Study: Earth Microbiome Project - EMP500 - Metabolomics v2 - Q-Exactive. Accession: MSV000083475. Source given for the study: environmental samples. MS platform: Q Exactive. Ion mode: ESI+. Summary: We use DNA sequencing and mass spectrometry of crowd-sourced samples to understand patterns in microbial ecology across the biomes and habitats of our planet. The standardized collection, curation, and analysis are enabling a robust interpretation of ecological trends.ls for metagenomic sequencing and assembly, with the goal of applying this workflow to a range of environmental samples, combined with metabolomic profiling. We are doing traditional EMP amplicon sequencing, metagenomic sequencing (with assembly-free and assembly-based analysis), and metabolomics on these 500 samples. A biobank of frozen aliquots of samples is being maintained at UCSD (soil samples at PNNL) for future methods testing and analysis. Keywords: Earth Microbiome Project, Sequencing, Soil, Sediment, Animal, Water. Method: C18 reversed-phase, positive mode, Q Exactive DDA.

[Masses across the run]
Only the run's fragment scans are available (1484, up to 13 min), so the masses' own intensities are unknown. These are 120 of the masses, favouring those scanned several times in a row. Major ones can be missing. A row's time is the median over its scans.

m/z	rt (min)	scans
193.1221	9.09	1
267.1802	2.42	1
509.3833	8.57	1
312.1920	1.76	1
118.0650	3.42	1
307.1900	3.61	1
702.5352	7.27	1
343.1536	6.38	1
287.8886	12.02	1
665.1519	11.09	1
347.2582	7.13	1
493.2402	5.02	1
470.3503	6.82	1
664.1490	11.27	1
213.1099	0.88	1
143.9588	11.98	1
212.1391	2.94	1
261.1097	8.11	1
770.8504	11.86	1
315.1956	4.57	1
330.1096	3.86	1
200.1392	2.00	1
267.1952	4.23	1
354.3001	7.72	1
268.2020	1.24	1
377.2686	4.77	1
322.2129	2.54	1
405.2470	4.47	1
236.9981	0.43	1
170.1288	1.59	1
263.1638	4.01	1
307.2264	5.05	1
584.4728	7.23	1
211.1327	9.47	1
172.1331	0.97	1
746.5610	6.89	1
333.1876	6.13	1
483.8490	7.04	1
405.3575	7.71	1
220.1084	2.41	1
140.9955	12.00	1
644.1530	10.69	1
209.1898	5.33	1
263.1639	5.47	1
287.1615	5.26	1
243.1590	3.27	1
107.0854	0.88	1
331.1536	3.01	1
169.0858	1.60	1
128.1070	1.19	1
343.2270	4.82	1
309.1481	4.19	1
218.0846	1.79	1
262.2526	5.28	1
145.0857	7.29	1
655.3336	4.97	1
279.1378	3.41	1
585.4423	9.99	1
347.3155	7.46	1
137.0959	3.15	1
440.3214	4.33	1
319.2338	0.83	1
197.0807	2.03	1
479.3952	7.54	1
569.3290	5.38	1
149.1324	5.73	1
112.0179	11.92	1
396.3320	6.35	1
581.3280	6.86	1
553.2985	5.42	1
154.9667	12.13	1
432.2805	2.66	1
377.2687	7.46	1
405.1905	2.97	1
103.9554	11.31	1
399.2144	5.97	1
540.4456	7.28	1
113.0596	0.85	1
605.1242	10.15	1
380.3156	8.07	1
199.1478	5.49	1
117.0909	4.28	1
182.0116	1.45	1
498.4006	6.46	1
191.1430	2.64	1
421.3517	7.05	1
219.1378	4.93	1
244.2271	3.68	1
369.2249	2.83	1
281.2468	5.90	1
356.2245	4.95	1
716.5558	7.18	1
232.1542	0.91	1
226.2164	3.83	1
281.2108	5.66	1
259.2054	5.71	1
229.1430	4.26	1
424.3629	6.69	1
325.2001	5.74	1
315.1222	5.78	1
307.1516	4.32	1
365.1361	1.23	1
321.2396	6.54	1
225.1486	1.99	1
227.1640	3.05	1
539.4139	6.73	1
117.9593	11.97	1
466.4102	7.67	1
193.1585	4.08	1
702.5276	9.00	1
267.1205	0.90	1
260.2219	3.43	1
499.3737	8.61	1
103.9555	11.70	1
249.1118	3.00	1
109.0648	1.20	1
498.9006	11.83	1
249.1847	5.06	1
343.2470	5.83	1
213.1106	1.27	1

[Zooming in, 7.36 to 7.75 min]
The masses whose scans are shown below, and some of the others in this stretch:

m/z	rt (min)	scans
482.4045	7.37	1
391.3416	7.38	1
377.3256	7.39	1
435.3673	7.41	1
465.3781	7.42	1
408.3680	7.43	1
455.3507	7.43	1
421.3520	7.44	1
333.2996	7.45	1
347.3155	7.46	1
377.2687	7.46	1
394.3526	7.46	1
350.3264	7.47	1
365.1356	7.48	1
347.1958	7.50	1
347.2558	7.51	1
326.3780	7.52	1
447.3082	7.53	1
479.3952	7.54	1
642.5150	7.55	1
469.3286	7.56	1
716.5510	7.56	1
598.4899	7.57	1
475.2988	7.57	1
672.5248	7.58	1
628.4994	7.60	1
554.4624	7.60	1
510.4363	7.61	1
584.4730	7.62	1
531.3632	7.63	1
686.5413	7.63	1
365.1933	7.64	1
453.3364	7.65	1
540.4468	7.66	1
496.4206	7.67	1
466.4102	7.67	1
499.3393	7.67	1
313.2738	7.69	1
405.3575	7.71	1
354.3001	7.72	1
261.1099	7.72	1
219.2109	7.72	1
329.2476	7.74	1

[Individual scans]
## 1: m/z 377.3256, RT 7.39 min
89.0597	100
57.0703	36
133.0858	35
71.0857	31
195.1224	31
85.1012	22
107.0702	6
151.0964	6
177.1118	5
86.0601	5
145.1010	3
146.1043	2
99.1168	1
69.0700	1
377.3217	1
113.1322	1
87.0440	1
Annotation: Tentatively 2-[2-[2-(2-tridecoxyethoxy)ethoxy]ethoxy]ethanol, CCCCCCCCCCCCCOCCOCCOCCOCCO or a related isomer (C21H44O5, [M+H]+). Estimated probability 0.58. Likely class: Organooxygen compounds.
Peak formulas, by exact mass: 377.3217 = C21H45O5+ (precursor); 195.1224 = C8H19O5+; 151.0964 = C6H15O4+; 107.0702 = C4H11O3+; 85.1012 = C6H13+; 71.0857 = C5H11+; 57.0703 = C4H9+

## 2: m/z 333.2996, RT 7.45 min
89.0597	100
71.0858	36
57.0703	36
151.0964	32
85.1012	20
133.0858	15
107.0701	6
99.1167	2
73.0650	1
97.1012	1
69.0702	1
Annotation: Tentatively 2-[2-(2-tridecoxyethoxy)ethoxy]ethanol, CCCCCCCCCCCCCOCCOCCOCCO or a related isomer (C19H40O4, [M+H]+). Estimated probability 0.65. Likely class: Organooxygen compounds.
Peak formulas, by exact mass: 151.0964 = C6H15O4+; 107.0701 = C4H11O3+; 85.1012 = C6H13+; 71.0858 = C5H11+; 57.0703 = C4H9+

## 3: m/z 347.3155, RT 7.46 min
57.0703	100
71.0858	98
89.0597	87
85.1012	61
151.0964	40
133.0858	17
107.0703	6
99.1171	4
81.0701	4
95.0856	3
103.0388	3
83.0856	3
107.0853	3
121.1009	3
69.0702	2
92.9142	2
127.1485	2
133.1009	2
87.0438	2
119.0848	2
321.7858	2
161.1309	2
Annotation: Likely 2-[2-(2-tetradecoxyethoxy)ethoxy]ethanol, CCCCCCCCCCCCCCOCCOCCOCCO or a close isomer (C20H42O4, [M+H]+). Estimated probability 0.70. Likely class: Organooxygen compounds.
Peak formulas, by exact mass: 151.0964 = C6H15O4+; 107.0703 = C4H11O3+; 85.1012 = C6H13+; 71.0858 = C5H11+; 57.0703 = C4H9+

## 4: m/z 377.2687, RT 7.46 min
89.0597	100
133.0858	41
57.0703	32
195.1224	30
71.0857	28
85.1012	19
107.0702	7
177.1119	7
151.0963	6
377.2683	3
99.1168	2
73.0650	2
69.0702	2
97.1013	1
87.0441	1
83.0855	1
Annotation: Tentative composition C23H37O4+. A better scan would help confirm this. Estimated probability 0.77.
Peak formulas, by exact mass: 377.2683 = C23H37O4+ (precursor); 151.0963 = C6H15O4+; 107.0702 = C4H11O3+; 85.1012 = C6H13+; 71.0857 = C5H11+; 57.0703 = C4H9+

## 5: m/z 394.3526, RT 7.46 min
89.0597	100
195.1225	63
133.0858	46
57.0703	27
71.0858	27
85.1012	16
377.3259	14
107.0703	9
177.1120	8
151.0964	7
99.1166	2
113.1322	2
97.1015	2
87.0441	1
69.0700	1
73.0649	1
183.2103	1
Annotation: Appears at about the same time as scan 1, and together they fit one molecule, C21H44O5, as [M+H]+ there and [M+NH4]+ here. The ion is then C21H48NO5+.
Peak formulas, by exact mass: 377.3259 = C21H45O5+ loss of NH3; 195.1225 = C8H19O5+; 151.0964 = C6H15O4+; 107.0703 = C4H11O3+; 85.1012 = C6H13+; 71.0858 = C5H11+; 57.0703 = C4H9+

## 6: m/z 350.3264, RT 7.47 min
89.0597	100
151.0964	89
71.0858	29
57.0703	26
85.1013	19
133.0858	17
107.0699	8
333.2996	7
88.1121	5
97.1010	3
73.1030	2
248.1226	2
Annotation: Comes out with scan 2, and together they fit one molecule, C19H40O4, as [M+H]+ there and [M+NH4]+ here. Tentatively 2-[2-(2-tridecoxyethoxy)ethoxy]ethanol, CCCCCCCCCCCCCOCCOCCOCCO or a related isomer (C19H40O4, [M+NH4]+). Estimated probability 0.58. Likely class: Organooxygen compounds.
Peak formulas, by exact mass: 333.2996 = C19H41O4+ loss of NH3; 151.0964 = C6H15O4+; 107.0699 = C4H11O3+; 85.1013 = C6H13+; 71.0858 = C5H11+; 57.0703 = C4H9+

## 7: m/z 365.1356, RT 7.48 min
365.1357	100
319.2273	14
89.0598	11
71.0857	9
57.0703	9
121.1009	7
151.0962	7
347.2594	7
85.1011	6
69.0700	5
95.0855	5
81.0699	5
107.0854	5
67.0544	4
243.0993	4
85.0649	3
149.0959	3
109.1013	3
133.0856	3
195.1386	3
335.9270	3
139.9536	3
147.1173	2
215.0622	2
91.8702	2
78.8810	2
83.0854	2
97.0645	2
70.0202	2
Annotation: Ion C20H22NaO5+, likely [M+Na]+ of C20H22O5; structure open. A better scan would help confirm this. Estimated probability 0.72.
Peak formulas, by exact mass: 365.1357 = C20H22NaO5+ (precursor); 243.0993 = C13H16NaO3+; 195.1386 = C12H19O2+; 151.0962 = C6H15O4+; 149.0959 = C10H13O+; 147.1173 = C11H15+; 121.1009 = C9H13+; 109.1013 = C8H13+; 107.0854 = C8H11+; 97.0645 = C6H9O+; 95.0855 = C7H11+; 85.1011 = C6H13+; 85.0649 = C5H9O+; 83.0854 = C6H11+; 81.0699 = C6H9+; 71.0857 = C5H11+; 69.0700 = C5H9+; 67.0544 = C5H7+; 57.0703 = C4H9+

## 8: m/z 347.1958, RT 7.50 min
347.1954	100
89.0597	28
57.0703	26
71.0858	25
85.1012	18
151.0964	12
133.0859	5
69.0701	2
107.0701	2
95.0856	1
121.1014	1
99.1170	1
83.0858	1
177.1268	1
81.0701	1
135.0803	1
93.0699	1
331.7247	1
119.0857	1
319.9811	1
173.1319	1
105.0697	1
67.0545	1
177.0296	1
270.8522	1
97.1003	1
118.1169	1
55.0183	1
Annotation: Small ions: 151.0964 C6H15O4+, 133.0859 C6H13O3+, 107.0701 C4H11O3+, 89.0597 C4H9O2+, 85.1012 C6H13+, 71.0858 C5H11+, 69.0701 C5H9+, 57.0703 C4H9+. Tentative formulas, best first: C19H27N2O4+ 0.48. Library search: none.

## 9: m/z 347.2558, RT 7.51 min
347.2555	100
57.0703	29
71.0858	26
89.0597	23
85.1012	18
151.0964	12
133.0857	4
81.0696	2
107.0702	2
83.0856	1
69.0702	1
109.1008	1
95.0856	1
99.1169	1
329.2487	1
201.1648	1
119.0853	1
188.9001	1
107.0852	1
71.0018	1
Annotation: Composition C20H36NaO3+; not identified further. This ion alone may not settle the call. Estimated probability 0.95.
Peak formulas, by exact mass: 347.2555 = C20H36NaO3+ (precursor); 107.0702 = C4H11O3+; 85.1012 = C6H13+; 83.0856 = C6H11+; 81.0696 = C6H9+; 71.0858 = C5H11+; 69.0702 = C5H9+; 57.0703 = C4H9+

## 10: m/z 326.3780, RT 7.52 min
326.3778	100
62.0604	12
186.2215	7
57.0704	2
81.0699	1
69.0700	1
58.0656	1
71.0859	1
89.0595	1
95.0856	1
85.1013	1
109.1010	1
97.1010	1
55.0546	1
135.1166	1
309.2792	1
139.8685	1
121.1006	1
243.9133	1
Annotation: Composition C22H48N+; not identified further.

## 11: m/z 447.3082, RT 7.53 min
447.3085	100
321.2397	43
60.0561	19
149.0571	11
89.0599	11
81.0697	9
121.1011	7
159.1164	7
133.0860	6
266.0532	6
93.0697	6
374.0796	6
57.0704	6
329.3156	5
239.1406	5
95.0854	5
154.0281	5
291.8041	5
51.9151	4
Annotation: Ion C25H44NaO5+, likely [M+Na]+ of C25H44O5; structure open. A better scan would help confirm this. Estimated probability 0.71.
Peak formulas, by exact mass: 447.3085 = C25H44NaO5+ (precursor); 321.2397 = C18H34NaO3+; 159.1164 = C12H15+; 149.0571 = C7H10NaO2+; 121.1011 = C9H13+; 95.0854 = C7H11+; 93.0697 = C7H9+; 81.0697 = C6H9+; 57.0704 = C4H9+

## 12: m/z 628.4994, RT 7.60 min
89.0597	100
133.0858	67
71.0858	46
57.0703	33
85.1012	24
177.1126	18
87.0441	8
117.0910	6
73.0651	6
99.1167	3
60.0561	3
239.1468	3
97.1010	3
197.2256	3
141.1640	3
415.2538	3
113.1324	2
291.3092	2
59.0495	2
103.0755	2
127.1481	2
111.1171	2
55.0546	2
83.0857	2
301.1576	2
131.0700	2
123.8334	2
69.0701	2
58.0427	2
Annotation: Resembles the [M+NH4]+ spectrum of Polidocanol (CCCCCCCCCCCCOCCOCCOCCOCCOCCOCCOCCOCCOCCO, m/z 600.4681); the precursor differs by +C2H4. (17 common, 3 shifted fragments) So [M+NH4]+ of C32H66O10. Suggests C2H4 more (chain two carbons longer, or two methyls). Treat the relationship as a lead only.
Peak formulas, by exact mass: 415.2538 = C18H39O10+; 197.2256 = C14H29+; 177.1126 = C8H17O4+; 141.1640 = C10H21+; 133.0858 = C6H13O3+; 131.0700 = C6H11O3+; 127.1481 = C9H19+; 117.0910 = C6H13O2+; 113.1324 = C8H17+; 111.1171 = C8H15+; 99.1167 = C7H15+; 97.1010 = C7H13+; 89.0597 = C4H9O2+; 87.0441 = C4H7O2+; 85.1012 = C6H13+; 83.0857 = C6H11+; 73.0651 = C4H9O+; 71.0858 = C5H11+; 69.0701 = C5H9+; 57.0703 = C4H9+; 55.0546 = C4H7+

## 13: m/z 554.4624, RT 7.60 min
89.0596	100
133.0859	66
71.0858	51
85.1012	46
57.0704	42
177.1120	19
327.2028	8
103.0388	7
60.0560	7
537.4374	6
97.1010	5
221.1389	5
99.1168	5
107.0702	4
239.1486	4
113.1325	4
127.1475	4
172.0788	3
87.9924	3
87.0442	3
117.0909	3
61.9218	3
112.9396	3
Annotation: Ion C29H64NO8+, likely [M+NH4]+ of C29H60O8; structure open. Estimated probability 0.99. Likely class: Organooxygen compounds.
Peak formulas, by exact mass: 537.4374 = C29H61O8+ loss of NH3; 103.0388 = C4H7O3+; 99.1168 = C7H15+; 97.1010 = C7H13+; 85.1012 = C6H13+; 71.0858 = C5H11+; 57.0704 = C4H9+

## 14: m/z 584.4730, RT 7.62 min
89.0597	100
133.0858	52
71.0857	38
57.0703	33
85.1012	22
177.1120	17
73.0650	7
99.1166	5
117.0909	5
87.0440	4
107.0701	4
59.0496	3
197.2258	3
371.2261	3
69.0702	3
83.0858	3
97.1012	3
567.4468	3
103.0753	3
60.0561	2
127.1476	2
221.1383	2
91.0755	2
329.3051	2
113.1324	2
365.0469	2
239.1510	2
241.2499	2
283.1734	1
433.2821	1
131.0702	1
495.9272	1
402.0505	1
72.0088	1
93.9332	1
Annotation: Level 3: related to the [M+NH4]+ ion of Polidocanol, CCCCCCCCCCCCOCCOCCOCCOCCOCCOCCOCCOCCOCCO, with -O (-15.9949 Da). 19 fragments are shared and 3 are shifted. So [M+NH4]+ of C30H62O9. Most simply one oxygen fewer (a deoxy form), position undetermined. The link is tentative.
Peak formulas, by exact mass: 567.4468 = C30H63O9+ loss of NH3; 221.1383 = C10H21O5+; 197.2258 = C14H29+; 177.1120 = C8H17O4+; 133.0858 = C6H13O3+; 131.0702 = C6H11O3+; 127.1476 = C9H19+; 117.0909 = C6H13O2+; 113.1324 = C8H17+; 107.0701 = C4H11O3+; 99.1166 = C7H15+; 97.1012 = C7H13+; 91.0755 = C4H11O2+; 89.0597 = C4H9O2+; 87.0440 = C4H7O2+; 85.1012 = C6H13+; 83.0858 = C6H11+; 73.0650 = C4H9O+; 71.0857 = C5H11+; 69.0702 = C5H9+; 57.0703 = C4H9+

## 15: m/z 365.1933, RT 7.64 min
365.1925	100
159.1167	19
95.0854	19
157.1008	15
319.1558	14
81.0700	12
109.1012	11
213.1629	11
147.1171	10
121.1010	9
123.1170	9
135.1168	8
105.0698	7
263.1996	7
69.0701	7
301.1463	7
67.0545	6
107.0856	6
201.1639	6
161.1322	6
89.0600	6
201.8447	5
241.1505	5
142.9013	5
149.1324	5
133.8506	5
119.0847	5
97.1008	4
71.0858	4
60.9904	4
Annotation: Tentative composition C18H30NaO6+. This spectrum alone may not be enough to confirm it. Estimated probability 0.58.
Peak formulas, by exact mass: 365.1925 = C18H30NaO6+ (precursor); 263.1996 = C17H27O2+; 213.1629 = C16H21+; 201.1639 = C15H21+; 161.1322 = C12H17+; 159.1167 = C12H15+; 157.1008 = C12H13+; 149.1324 = C11H17+; 147.1171 = C11H15+; 135.1168 = C10H15+; 123.1170 = C9H15+; 121.1010 = C9H13+; 119.0847 = C9H11+; 109.1012 = C8H13+; 107.0856 = C8H11+; 105.0698 = C8H9+; 97.1008 = C7H13+; 95.0854 = C7H11+; 89.0600 = C4H9O2+; 81.0700 = C6H9+; 71.0858 = C5H11+; 69.0701 = C5H9+; 67.0545 = C5H7+

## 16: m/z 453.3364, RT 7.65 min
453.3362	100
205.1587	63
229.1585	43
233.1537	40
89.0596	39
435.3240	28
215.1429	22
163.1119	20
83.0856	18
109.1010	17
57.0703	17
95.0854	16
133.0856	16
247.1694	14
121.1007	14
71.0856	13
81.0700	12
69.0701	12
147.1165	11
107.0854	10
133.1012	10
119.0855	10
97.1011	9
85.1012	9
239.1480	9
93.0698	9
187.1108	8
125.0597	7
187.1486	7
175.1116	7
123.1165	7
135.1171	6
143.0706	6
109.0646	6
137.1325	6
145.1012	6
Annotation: Composition C30H45O3+; not identified further. Estimated probability 0.92.
Peak formulas, by exact mass: 453.3362 = C30H45O3+ (precursor); 435.3240 = C30H43O2+ loss of H2O; 247.1694 = C16H23O2+; 233.1537 = C15H21O2+; 229.1585 = C16H21O+; 215.1429 = C15H19O+; 205.1587 = C14H21O+; 187.1486 = C14H19+; 187.1108 = C13H15O+; 175.1116 = C12H15O+; 163.1119 = C11H15O+; 147.1165 = C11H15+; 145.1012 = C11H13+; 143.0706 = C7H11O3+; 137.1325 = C10H17+; 135.1171 = C10H15+; 133.1012 = C10H13+; 125.0597 = C7H9O2+; 123.1165 = C9H15+; 121.1007 = C9H13+; 119.0855 = C9H11+; 109.1010 = C8H13+; 109.0646 = C7H9O+; 107.0854 = C8H11+; 97.1011 = C7H13+; 95.0854 = C7H11+; 93.0698 = C7H9+; 85.1012 = C6H13+; 83.0856 = C6H11+; 81.0700 = C6H9+; 71.0856 = C5H11+; 69.0701 = C5H9+; 57.0703 = C4H9+

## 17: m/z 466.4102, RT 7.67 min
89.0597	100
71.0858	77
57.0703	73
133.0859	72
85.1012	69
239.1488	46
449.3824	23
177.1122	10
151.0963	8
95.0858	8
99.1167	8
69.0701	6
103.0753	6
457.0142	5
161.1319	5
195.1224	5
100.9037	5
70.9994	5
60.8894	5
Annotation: Ion C25H56NO6+, likely [M+NH4]+ of C25H52O6; structure open. Estimated probability 0.94.
Peak formulas, by exact mass: 449.3824 = C25H53O6+ loss of NH3; 239.1488 = C10H23O6+; 195.1224 = C8H19O5+; 161.1319 = C12H17+; 151.0963 = C6H15O4+; 103.0753 = C5H11O2+; 99.1167 = C7H15+; 95.0858 = C7H11+; 85.1012 = C6H13+; 71.0858 = C5H11+; 69.0701 = C5H9+; 57.0703 = C4H9+

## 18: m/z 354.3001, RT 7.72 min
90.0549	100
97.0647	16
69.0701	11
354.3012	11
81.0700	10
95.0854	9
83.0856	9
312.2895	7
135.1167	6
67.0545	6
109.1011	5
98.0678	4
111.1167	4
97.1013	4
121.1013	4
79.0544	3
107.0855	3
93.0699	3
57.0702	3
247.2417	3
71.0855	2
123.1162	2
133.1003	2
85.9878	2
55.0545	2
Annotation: Ion C21H40NO3+, likely [M+H]+ of C21H39NO3; structure open. Estimated probability 0.70.
Peak formulas, by exact mass: 354.3012 = C21H40NO3+ (precursor); 312.2895 = C19H38NO2+ loss of C2H2O; 135.1167 = C10H15+; 111.1167 = C8H15+; 109.1011 = C8H13+; 97.0647 = C6H9O+; 95.0854 = C7H11+; 90.0549 = C3H8NO2+; 83.0856 = C6H11+; 81.0700 = C6H9+; 69.0701 = C5H9+; 67.0545 = C5H7+

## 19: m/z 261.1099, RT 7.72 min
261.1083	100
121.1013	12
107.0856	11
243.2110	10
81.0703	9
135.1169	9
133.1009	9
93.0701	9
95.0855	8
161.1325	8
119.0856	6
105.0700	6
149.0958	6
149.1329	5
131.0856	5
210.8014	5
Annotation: Ion C13H18NaO4+, likely [M+Na]+ of C13H18O4; structure open. Estimated probability 0.72.
Peak formulas, by exact mass: 261.1083 = C13H18NaO4+ (precursor); 149.1329 = C11H17+; 149.0958 = C10H13O+; 135.1169 = C10H15+; 133.1009 = C10H13+; 131.0856 = C10H11+; 121.1013 = C9H13+; 119.0856 = C9H11+; 107.0856 = C8H11+; 105.0700 = C8H9+; 95.0855 = C7H11+; 93.0701 = C7H9+; 81.0703 = C6H9+

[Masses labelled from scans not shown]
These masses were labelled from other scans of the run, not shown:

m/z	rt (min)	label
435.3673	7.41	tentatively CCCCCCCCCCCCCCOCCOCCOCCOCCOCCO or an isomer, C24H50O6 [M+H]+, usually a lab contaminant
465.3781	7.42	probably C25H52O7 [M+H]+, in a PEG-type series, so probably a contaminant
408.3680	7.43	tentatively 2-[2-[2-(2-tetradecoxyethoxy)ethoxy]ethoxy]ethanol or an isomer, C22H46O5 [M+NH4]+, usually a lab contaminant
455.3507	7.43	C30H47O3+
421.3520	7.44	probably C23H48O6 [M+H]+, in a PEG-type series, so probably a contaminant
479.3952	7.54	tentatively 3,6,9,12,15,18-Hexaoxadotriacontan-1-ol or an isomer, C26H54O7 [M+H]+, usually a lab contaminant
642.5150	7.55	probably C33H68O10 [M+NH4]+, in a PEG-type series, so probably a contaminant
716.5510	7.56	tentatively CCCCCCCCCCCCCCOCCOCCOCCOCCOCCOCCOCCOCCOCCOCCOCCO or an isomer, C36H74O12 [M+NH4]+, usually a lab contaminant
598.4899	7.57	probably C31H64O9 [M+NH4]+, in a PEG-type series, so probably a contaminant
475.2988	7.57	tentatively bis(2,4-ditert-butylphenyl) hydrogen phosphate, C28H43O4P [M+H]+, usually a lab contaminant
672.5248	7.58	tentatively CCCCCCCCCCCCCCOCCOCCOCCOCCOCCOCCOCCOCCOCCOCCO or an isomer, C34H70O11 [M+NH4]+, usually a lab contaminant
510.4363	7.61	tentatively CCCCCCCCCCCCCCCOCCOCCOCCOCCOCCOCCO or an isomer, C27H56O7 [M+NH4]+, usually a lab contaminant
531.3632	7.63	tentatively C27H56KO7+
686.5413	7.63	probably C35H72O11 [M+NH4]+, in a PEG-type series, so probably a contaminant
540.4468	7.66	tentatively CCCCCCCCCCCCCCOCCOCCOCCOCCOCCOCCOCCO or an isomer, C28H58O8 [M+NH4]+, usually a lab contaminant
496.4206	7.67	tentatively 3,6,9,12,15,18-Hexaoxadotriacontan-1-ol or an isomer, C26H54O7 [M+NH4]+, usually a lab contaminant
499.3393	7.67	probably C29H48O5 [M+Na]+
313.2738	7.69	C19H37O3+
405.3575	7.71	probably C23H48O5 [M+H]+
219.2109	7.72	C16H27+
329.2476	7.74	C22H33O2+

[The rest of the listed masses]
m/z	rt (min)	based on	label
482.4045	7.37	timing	probably [M+NH4]+ of the molecule that gives 465.3781 (C25H52O7), in a PEG-type series, so probably a contaminant
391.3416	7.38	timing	probably [M+H]+ of the molecule that gives 408.3680 (C22H46O5), usually a lab contaminant
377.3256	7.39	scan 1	tentatively 2-[2-[2-(2-tridecoxyethoxy)ethoxy]ethoxy]ethanol or an isomer, C21H44O5 [M+H]+, usually a lab contaminant
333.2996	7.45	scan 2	tentatively 2-[2-(2-tridecoxyethoxy)ethoxy]ethanol or an isomer, C19H40O4 [M+H]+, usually a lab contaminant
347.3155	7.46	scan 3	likely 2-[2-(2-tetradecoxyethoxy)ethoxy]ethanol or an isomer, C20H42O4 [M+H]+, usually a lab contaminant
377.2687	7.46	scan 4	tentatively C23H37O4+
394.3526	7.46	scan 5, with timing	probably [M+NH4]+ of the molecule that gives 377.3256 (C21H44O5), usually a lab contaminant
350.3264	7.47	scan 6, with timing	probably [M+NH4]+ of the molecule that gives 333.2996 (tentatively 2-[2-(2-tridecoxyethoxy)ethoxy]ethanol or an isomer), usually a lab contaminant
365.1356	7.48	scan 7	probably C20H22O5 [M+Na]+
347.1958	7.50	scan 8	unknown
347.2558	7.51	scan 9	probably C20H36NaO3+
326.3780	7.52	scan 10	probably C22H48N+
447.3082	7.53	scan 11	probably C25H44O5 [M+Na]+
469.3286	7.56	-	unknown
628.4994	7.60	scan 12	probably C32H66O10 [M+NH4]+, in a PEG-type series, so probably a contaminant
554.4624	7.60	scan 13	probably C29H60O8 [M+NH4]+, in a PEG-type series, so probably a contaminant
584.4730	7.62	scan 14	probably C30H62O9 [M+NH4]+, in a PEG-type series, so probably a contaminant
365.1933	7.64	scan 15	tentatively C18H30NaO6+
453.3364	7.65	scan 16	C30H45O3+
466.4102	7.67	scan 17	probably C25H52O6 [M+NH4]+, in a PEG-type series, so probably a contaminant
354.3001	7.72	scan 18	probably C21H39NO3 [M+H]+
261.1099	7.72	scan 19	probably C13H18O4 [M+Na]+

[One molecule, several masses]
- At 7.39 min, 2 masses probably come from one molecule, tentatively 2-[2-[2-(2-tridecoxyethoxy)ethoxy]ethoxy]ethanol or an isomer (C21H44O5), usually a lab contaminant: 377.3256 [M+H]+ and 394.3526 [M+NH4]+.
- At 7.42 min, 2 masses probably come from one molecule, C25H52O7, in a PEG-type series, so probably a contaminant: 465.3781 [M+H]+ and 482.4045 [M+NH4]+.
- At 7.43 min, 2 masses probably come from one molecule, tentatively 2-[2-[2-(2-tetradecoxyethoxy)ethoxy]ethoxy]ethanol or an isomer (C22H46O5), usually a lab contaminant: 408.3680 [M+NH4]+ and 391.3416 [M+H]+.
- At 7.45 min, 2 masses probably come from one molecule, tentatively 2-[2-(2-tridecoxyethoxy)ethoxy]ethanol or an isomer (C19H40O4), usually a lab contaminant: 333.2996 [M+H]+ and 350.3264 [M+NH4]+.